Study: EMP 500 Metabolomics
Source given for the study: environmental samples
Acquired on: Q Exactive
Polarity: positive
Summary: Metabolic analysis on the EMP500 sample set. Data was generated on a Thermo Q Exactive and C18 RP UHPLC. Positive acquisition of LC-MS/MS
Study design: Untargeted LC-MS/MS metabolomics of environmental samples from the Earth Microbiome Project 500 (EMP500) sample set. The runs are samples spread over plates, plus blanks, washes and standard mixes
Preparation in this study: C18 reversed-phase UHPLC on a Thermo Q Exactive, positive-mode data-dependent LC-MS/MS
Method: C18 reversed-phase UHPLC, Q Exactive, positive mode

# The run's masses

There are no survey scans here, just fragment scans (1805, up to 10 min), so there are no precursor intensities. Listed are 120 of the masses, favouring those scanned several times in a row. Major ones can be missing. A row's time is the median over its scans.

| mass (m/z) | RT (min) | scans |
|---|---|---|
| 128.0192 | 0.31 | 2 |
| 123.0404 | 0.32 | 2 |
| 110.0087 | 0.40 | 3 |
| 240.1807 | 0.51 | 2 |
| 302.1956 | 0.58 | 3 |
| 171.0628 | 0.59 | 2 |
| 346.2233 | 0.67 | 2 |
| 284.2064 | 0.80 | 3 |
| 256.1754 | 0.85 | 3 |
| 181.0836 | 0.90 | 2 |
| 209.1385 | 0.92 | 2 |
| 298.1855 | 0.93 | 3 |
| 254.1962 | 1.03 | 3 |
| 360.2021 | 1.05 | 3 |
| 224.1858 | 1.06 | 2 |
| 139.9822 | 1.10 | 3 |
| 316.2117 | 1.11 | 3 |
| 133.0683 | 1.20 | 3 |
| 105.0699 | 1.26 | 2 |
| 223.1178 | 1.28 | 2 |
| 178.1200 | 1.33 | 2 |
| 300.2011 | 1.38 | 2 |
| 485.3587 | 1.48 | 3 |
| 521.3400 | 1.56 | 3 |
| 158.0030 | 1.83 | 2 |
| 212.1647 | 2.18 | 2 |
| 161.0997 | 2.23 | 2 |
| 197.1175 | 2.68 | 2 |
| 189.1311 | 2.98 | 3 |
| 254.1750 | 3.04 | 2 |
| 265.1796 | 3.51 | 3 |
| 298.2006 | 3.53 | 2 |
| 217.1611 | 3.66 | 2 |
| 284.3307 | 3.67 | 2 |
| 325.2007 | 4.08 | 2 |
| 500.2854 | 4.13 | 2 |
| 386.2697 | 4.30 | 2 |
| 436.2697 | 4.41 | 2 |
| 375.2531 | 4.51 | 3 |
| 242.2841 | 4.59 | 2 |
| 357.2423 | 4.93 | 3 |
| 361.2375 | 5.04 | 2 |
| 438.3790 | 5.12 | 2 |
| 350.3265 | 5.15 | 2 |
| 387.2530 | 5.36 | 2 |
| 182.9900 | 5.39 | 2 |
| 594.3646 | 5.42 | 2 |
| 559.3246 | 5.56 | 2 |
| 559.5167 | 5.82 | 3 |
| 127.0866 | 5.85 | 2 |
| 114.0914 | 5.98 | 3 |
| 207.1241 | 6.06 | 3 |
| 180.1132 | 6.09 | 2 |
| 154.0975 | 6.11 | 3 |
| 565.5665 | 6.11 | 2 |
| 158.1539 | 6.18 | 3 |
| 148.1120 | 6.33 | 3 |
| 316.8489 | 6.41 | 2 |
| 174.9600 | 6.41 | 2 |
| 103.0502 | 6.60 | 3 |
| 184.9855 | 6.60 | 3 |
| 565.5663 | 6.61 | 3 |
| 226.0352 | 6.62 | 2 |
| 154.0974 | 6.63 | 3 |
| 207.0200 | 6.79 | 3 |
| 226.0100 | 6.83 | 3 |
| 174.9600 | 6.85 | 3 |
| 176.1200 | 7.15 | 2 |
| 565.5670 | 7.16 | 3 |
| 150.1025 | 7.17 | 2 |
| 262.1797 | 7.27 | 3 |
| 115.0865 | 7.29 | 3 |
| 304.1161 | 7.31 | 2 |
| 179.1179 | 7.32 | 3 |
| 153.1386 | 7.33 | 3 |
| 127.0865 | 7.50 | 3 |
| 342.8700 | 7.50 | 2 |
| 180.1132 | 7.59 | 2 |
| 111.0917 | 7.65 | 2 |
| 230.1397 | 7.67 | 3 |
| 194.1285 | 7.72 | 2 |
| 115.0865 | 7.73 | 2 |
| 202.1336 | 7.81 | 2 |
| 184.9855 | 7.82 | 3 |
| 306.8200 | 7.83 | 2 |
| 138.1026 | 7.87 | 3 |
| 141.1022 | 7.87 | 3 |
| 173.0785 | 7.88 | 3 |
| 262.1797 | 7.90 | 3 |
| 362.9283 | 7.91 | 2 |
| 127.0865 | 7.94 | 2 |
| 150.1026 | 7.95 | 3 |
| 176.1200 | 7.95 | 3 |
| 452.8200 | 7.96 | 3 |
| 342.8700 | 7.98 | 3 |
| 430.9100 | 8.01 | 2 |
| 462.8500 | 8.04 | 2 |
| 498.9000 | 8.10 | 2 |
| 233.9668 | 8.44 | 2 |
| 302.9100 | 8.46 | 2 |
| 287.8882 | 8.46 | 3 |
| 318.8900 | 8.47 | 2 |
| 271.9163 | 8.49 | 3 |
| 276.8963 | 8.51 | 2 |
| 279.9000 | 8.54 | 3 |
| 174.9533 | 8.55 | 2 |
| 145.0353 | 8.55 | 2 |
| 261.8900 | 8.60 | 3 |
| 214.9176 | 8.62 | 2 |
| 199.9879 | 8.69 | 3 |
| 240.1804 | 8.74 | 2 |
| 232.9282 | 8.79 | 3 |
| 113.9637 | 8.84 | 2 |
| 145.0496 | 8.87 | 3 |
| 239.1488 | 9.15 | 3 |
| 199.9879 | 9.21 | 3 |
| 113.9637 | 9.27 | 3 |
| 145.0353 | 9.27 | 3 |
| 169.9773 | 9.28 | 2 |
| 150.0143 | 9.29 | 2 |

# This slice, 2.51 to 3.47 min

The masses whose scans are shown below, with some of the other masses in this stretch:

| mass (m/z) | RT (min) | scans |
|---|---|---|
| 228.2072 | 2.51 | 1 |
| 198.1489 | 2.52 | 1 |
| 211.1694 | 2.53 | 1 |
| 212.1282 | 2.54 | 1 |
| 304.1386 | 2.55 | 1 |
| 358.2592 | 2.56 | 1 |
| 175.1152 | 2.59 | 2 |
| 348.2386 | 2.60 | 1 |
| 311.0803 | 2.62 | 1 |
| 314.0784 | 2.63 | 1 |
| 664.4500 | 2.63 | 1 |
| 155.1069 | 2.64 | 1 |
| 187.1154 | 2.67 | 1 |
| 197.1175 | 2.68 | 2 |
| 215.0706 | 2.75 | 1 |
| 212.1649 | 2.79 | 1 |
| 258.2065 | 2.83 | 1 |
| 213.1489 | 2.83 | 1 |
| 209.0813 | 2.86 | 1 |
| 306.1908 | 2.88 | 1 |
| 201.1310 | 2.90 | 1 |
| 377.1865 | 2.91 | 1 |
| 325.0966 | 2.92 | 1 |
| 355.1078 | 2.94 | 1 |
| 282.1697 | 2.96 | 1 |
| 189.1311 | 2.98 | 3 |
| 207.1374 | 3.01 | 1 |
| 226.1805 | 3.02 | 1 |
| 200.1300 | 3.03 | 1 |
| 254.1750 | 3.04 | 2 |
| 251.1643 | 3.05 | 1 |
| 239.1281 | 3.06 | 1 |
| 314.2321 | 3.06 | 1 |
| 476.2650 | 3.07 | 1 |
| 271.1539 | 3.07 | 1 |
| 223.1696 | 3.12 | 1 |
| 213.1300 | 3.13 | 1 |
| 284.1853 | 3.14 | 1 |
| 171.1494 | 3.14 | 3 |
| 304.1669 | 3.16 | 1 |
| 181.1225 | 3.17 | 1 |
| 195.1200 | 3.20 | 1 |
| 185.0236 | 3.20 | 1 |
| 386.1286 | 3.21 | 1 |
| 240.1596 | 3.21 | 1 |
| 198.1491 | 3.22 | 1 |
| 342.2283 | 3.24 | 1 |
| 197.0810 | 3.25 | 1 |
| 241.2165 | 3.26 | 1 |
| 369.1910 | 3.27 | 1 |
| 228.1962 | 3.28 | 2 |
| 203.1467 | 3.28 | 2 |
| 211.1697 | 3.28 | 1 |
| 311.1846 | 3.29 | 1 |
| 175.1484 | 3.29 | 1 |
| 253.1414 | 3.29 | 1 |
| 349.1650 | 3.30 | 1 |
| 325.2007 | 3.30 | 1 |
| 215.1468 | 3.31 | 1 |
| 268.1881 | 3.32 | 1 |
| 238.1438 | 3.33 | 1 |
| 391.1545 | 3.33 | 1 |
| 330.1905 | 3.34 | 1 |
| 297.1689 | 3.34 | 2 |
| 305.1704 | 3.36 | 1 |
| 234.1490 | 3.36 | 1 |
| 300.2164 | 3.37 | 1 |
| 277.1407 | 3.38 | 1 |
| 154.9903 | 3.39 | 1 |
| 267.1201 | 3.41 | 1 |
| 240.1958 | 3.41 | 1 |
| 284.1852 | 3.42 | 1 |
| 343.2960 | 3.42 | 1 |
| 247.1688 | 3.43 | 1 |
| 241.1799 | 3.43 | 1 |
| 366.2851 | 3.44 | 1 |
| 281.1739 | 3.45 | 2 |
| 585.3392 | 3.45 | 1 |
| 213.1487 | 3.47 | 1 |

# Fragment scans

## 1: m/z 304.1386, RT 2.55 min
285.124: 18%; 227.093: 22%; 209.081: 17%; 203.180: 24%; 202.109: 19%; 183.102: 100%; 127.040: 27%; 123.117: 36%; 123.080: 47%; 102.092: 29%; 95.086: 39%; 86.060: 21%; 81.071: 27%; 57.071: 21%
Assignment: Assigned ions: 183.102 C10H15O3+, 123.117 C9H15+, 123.080 C8H11O+, 95.086 C7H11+. Ion formula C13H22NO7+; adduct and structure open. (p = 0.98)

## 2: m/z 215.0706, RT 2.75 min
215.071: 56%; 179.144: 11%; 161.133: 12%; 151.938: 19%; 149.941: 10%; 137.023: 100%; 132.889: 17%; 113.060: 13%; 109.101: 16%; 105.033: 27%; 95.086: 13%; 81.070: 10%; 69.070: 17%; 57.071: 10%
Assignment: Assigned ions: 137.023 C7H5O3+, 105.033 C7H5O+. C13H11O3+; most likely C13H10O3 as [M+H]+. No structure assigned.

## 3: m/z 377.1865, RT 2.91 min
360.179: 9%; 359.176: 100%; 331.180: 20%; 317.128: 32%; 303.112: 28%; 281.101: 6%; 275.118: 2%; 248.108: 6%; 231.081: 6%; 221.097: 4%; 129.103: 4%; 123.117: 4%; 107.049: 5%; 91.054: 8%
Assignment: Fragments: 359.176 C23H23N2O2+, 317.128 C20H17N2O2+, 303.112 C19H15N2O2+. C23H25N2O3+; most likely C23H24N2O3 as [M+H]+. No structure assigned. (p = 0.90)

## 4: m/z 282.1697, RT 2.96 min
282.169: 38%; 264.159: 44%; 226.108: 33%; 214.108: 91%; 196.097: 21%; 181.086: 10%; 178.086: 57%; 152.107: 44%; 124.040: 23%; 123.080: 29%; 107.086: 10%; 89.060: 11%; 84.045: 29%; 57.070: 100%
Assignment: Fragment formulas: 264.159 C15H22NO3+, 226.108 C11H16NO4+, 214.108 C10H16NO4+, 178.086 C10H12NO2+, 152.107 C9H14NO+, 57.070 C4H9+. Ion formula C15H24NO4+; adduct and structure open. (p = 0.99)

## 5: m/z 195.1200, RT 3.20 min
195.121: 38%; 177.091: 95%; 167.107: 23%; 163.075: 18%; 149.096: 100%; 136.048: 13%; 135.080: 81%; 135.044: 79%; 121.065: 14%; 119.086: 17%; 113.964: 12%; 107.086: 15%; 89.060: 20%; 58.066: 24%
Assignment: By mass alone: 119.086 C9H11+, 107.086 C8H11+.

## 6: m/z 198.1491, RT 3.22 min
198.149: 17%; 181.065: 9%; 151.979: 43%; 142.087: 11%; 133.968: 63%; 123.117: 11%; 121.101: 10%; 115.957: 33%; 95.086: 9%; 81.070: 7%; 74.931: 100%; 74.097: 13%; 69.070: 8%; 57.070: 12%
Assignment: Ion formula C11H20NO2+; adduct and structure open. A better scan would help confirm this. Much of the strong signal is not assigned to this ion.

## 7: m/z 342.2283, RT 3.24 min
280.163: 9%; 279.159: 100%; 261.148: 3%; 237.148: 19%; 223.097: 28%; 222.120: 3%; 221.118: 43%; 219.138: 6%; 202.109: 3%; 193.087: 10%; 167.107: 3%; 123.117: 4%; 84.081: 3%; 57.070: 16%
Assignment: C18H32NO5+; most likely C18H28O5 as [M+NH4]+. No structure assigned. A better scan would help confirm this. (p = 0.84)

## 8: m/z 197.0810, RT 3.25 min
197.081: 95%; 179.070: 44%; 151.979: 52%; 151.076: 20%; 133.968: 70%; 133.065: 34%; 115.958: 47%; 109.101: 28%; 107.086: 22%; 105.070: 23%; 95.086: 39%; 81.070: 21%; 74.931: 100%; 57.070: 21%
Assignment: Assigned ions: 179.070 C10H11O3+, 133.065 C9H9O+, 109.101 C8H13+, 107.086 C8H11+, 105.070 C8H9+, 95.086 C7H11+. C10H13O4+; most likely C10H12O4 as [M+H]+. No structure assigned.

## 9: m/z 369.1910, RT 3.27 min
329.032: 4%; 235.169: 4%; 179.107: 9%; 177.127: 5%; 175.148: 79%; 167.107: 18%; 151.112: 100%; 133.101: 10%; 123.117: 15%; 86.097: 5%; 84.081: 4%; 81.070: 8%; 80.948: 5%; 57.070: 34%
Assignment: Peaks explained: 175.148 C13H19+, 151.112 C10H15O+. C19H29O7+; most likely C19H28O7 as [M+H]+. No structure assigned. (p = 0.85)

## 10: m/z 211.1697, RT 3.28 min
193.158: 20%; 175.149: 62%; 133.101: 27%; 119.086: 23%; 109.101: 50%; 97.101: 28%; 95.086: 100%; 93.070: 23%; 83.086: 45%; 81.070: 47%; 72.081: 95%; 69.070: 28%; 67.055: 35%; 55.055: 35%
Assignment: Assigned ions: 175.149 C13H19+, 109.101 C8H13+, 95.086 C7H11+. C13H23O2+; most likely C13H22O2 as [M+H]+. No structure assigned. (p = 0.77)

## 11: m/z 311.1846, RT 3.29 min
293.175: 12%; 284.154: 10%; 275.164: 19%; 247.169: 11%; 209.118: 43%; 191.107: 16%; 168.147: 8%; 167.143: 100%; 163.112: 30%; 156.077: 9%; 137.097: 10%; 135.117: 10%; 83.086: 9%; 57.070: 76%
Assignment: C17H27O5+; most likely C17H26O5 as [M+H]+. No structure assigned. A better scan would help confirm this. (p = 0.78)

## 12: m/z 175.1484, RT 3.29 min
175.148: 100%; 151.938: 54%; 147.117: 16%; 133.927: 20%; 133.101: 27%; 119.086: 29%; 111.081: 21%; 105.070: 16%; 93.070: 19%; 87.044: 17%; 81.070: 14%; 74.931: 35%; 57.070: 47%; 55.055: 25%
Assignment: Appears at about the same time as scan 10, and the two masses fit one molecule, C13H22O2, as [M+H]+ there and [M+H-2H2O]+ here. So this ion is probably C13H19+.

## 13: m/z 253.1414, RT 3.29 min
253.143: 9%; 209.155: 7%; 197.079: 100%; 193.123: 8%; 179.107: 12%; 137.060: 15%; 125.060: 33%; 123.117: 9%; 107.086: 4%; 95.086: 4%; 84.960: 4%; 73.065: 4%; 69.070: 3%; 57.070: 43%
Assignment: Peaks explained: 197.079 C8H14NaO4+, 125.060 C7H9O2+, 57.070 C4H9+. C12H22NaO4+; most likely C12H22O4 as [M+Na]+. No structure assigned. (p = 0.78).
Chance of each structure for C12H22O4 [M+Na]+:
  Dibutyl succinate, CCCCOC(=O)CCC(=O)OCCCC: 0.31
  1-(2,2-dimethylpropanoyloxy)ethyl pentanoate, CCCCC(=O)OC(C)OC(=O)C(C)(C)C: 0.08
  none of these: 0.61

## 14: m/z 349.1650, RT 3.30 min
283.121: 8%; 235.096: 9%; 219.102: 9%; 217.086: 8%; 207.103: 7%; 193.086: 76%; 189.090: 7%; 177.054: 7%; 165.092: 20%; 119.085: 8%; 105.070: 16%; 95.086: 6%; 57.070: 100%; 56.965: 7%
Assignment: Fragment formulas: 235.096 C13H15O4+, 219.102 C13H15O3+, 193.086 C11H13O3+, 165.092 C10H13O2+, 105.070 C8H9+, 57.070 C4H9+. Best ion formula, uncertain: C19H25O6+. (p = 0.83)

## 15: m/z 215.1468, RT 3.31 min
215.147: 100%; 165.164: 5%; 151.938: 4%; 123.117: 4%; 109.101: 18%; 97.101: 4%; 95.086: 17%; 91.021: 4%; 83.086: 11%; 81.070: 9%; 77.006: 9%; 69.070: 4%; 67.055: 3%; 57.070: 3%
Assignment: Fragments: 109.101 C8H13+, 95.086 C7H11+. Best ion formula, uncertain: C12H23OS+. (p = 0.65)

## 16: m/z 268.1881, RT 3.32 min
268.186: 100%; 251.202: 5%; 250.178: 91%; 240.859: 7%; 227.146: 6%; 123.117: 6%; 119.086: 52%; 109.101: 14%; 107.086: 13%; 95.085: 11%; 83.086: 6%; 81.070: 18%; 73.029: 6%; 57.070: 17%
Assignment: Formula candidates: C13H27NNaO3+, score 0.28. Neutral losses: H2O to 250.178. By mass alone: 83.086 C6H11+, 73.029 C3H5O2+, 57.070 C4H9+.

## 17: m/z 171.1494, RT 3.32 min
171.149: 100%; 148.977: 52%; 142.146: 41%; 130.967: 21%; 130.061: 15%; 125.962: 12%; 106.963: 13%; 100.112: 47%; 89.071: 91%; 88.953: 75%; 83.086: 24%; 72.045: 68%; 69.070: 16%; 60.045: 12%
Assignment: Fragments: 100.112 C6H14N+, 89.071 C3H9N2O+, 83.086 C6H11+, 72.045 C3H6NO+, 69.070 C5H9+, 60.045 C2H6NO+. C9H19N2O+; most likely C9H18N2O as [M+H]+. No structure assigned. (p = 0.89).
Chance of each structure for C9H18N2O [M+H]+:
  3-Cyclohexyl-1,1-dimethylurea, CN(C)C(=O)NC1CCCCC1: 0.32
  1-Cyclohexyl-3-ethylurea, CCNC(=O)NC1CCCCC1: 0.04
  none of these: 0.64

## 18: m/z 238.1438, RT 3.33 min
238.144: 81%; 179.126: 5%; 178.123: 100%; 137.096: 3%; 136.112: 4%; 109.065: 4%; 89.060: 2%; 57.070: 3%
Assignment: Fragment formulas: 178.123 C11H16NO+, 136.112 C9H14N+. C13H20NO3+; most likely C13H19NO3 as [M+H]+. No structure assigned. (p = 0.85)

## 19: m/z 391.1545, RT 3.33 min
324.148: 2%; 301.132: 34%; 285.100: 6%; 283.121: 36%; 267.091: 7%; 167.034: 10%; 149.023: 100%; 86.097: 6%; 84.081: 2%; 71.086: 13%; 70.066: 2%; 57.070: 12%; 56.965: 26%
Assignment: Formula candidates: C16H27N2O7S+, score 0.11. By mass alone: 86.097 C5H12N+, 71.086 C5H11+, 57.070 C4H9+.

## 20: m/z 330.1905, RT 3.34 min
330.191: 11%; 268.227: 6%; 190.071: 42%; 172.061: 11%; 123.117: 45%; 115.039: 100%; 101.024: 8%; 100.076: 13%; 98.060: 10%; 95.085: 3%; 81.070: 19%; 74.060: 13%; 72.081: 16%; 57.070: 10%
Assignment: Fragments: 190.071 C7H12NO5+, 123.117 C9H15+, 115.039 C5H7O3+, 100.076 C5H10NO+, 81.070 C6H9+, 72.081 C4H10N+. Best ion formula, uncertain: C16H28NO6+. (p = 0.70)

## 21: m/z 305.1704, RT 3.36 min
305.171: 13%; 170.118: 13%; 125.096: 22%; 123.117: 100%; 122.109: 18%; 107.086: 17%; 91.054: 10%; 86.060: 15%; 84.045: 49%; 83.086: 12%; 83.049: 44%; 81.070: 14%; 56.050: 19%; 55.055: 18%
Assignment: Formula candidates: C13H25N2O6+, score 0.53. Top candidate: [M+H]+ of C13H24N2O6. If C13H25N2O6+: peaks explained: 123.117 C9H15+, 84.045 C4H6NO+, 83.049 C5H7O+.

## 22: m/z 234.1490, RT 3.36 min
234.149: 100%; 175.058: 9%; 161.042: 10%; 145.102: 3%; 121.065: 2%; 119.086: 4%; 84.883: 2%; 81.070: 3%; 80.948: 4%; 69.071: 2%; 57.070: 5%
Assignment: Fragments: 145.102 C11H13+, 121.065 C8H9O+, 119.086 C9H11+, 81.070 C6H9+, 69.071 C5H9+, 57.070 C4H9+. Best ion formula, uncertain: C14H20NO2+.

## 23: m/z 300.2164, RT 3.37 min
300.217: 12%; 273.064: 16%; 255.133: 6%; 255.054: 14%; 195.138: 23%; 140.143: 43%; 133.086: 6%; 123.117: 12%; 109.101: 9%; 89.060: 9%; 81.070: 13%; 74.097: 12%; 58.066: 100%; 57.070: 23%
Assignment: Fragments: 195.138 C12H19O2+, 140.143 C9H18N+, 123.117 C9H15+, 81.070 C6H9+, 58.066 C3H8N+, 57.070 C4H9+. C16H30NO4+; most likely C16H29NO4 as [M+H]+. No structure assigned. (p = 0.84).
Chance of each structure for C16H29NO4 [M+H]+:
  CC(C)OC(=O)CCC(=O)OC1CC(C)(C)NC(C)(C)C1: 0.33
  CCC(C)(C(=O)OC)C(=O)OC1CC(C)(C)NC(C)(C)C1: 0.04
  none of these: 0.63

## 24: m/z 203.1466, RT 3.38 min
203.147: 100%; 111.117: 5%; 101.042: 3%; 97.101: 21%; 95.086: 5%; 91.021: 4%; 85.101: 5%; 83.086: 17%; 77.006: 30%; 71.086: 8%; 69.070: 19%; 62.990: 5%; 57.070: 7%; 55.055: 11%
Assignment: Fragment formulas: 97.101 C7H13+, 83.086 C6H11+, 77.006 C2H5OS+, 69.070 C5H9+. C11H23OS+; most likely C11H22OS as [M+H]+. No structure assigned. (p = 0.76)

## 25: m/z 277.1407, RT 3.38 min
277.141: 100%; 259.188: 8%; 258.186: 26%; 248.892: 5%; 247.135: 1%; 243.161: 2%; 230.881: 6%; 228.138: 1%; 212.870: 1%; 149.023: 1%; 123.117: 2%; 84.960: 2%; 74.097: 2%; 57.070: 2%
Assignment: Best ion formula, uncertain: C14H22NaO4+. A better scan would help confirm this.

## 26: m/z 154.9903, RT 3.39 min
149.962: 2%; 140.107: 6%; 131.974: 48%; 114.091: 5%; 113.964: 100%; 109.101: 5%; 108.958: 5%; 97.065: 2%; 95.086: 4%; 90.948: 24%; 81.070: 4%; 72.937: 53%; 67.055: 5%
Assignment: Reads as inorganic or metal-containing ion. (p = 0.80)

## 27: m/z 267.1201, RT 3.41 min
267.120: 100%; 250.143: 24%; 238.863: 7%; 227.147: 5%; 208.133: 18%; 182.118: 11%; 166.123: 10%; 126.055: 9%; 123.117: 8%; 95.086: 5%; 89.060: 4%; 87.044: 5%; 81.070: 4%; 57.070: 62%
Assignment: Best ion formula, uncertain: C12H20NaO5+. Another ion of the same compound would help confirm this.

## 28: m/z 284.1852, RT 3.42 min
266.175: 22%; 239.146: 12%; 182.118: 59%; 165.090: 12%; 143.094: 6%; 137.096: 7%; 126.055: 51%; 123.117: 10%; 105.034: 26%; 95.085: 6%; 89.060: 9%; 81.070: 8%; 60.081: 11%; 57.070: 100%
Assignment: Best ion formula, uncertain: C15H26NO4+. (p = 0.84)

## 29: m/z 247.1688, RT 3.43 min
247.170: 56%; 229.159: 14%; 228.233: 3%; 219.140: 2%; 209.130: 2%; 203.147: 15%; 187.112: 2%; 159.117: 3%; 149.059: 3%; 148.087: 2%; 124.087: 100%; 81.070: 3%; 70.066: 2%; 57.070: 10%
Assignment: Ion formula C16H23O2+; adduct and structure open. A better scan would help confirm this.

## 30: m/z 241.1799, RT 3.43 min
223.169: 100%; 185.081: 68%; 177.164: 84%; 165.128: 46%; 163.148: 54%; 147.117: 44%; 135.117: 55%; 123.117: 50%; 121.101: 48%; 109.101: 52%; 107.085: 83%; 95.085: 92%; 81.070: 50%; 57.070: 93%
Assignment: Ion formula C14H25O3+; adduct and structure open. A better scan would help confirm this. (p = 0.98)

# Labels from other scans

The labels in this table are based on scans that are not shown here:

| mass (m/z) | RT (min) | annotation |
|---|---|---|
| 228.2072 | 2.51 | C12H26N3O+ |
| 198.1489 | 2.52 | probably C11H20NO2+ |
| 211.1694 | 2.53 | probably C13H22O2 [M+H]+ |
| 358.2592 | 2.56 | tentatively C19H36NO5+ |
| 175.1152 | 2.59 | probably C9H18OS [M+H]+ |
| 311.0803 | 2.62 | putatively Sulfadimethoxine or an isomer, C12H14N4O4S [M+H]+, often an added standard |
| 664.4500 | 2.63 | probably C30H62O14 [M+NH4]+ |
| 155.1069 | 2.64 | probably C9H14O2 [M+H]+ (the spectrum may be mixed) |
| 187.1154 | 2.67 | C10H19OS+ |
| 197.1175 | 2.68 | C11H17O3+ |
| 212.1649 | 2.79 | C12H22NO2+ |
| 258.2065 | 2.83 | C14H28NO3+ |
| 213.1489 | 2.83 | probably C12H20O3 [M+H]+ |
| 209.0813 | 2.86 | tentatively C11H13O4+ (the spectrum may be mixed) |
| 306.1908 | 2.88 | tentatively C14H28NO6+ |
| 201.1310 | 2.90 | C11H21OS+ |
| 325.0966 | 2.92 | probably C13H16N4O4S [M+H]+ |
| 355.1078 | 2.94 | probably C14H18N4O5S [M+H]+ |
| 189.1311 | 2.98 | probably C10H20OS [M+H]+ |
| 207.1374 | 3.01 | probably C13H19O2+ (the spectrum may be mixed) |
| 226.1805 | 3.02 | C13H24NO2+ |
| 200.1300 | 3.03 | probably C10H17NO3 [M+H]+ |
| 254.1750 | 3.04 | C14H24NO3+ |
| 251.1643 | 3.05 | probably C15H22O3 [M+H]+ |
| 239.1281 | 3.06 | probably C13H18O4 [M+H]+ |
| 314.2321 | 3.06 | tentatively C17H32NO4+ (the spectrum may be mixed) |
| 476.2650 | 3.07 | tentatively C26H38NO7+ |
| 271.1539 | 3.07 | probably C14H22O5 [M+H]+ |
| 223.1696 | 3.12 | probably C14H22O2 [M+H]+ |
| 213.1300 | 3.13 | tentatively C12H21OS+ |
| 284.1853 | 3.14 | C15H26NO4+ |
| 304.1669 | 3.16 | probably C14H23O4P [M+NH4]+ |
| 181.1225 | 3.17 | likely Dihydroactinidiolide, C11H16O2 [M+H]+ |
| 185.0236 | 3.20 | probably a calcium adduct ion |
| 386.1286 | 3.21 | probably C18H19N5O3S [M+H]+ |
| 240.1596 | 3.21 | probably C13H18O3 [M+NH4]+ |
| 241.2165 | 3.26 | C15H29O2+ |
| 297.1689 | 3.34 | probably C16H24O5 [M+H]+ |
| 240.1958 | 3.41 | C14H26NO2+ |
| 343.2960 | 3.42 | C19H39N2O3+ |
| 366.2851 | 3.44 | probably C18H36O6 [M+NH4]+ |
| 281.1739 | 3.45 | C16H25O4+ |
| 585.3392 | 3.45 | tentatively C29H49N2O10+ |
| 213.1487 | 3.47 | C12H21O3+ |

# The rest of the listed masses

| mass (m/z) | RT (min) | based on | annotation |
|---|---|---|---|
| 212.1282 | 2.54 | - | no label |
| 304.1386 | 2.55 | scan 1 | C13H22NO7+ |
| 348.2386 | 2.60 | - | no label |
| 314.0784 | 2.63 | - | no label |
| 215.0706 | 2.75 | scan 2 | probably C13H10O3 [M+H]+ |
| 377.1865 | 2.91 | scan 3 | probably C23H24N2O3 [M+H]+ |
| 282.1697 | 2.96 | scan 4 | C15H24NO4+ |
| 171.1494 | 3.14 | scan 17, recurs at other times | probably C9H18N2O [M+H]+ (perhaps background, or a peak's tail) |
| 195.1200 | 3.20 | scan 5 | no label |
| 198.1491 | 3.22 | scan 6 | probably C11H20NO2+ (the spectrum may be mixed) |
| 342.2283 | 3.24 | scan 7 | probably C18H28O5 [M+NH4]+ |
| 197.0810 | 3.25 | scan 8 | probably C10H12O4 [M+H]+ |
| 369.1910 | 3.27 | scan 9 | probably C19H28O7 [M+H]+ |
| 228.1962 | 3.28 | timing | probably [M+NH4]+ of the molecule that gives 211.1697 (C13H22O2) |
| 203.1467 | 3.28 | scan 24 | probably C11H22OS [M+H]+ |
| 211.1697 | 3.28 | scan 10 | probably C13H22O2 [M+H]+ |
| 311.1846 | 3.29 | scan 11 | probably C17H26O5 [M+H]+ |
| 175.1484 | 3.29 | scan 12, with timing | probably [M+H-2H2O]+ of the molecule that gives 211.1697 (C13H22O2) |
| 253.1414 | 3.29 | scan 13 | probably C12H22O4 [M+Na]+ |
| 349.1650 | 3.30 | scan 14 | tentatively C19H25O6+ |
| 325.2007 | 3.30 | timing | probably [M+H]+ of the molecule that gives 342.2283 (C18H28O5) |
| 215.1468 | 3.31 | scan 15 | tentatively C12H23OS+ |
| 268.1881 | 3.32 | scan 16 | no label |
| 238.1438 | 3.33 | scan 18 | probably C13H19NO3 [M+H]+ |
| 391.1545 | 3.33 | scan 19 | no label |
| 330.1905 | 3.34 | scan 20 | tentatively C16H28NO6+ |
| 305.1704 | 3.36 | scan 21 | no label |
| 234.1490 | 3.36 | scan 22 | tentatively C14H20NO2+ |
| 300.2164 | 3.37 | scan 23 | probably C16H29NO4 [M+H]+ |
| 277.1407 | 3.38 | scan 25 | tentatively C14H22NaO4+ |
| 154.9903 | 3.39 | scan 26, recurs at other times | probably an inorganic or metal-containing ion (perhaps background, or a peak's tail) |
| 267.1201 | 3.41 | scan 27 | tentatively C12H20NaO5+ |
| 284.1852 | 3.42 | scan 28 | tentatively C15H26NO4+ |
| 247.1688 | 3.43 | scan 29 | probably C16H23O2+ |
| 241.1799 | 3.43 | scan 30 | probably C14H25O3+ |

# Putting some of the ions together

- At 3.24 min, 2 masses probably come from one molecule, C18H28O5: 342.2283 [M+NH4]+ and 325.2007 [M+H]+.
- At 3.28 min, 3 masses probably come from one molecule, C13H22O2: 211.1697 [M+H]+, 228.1962 [M+NH4]+ and 175.1484 [M+H-2H2O]+.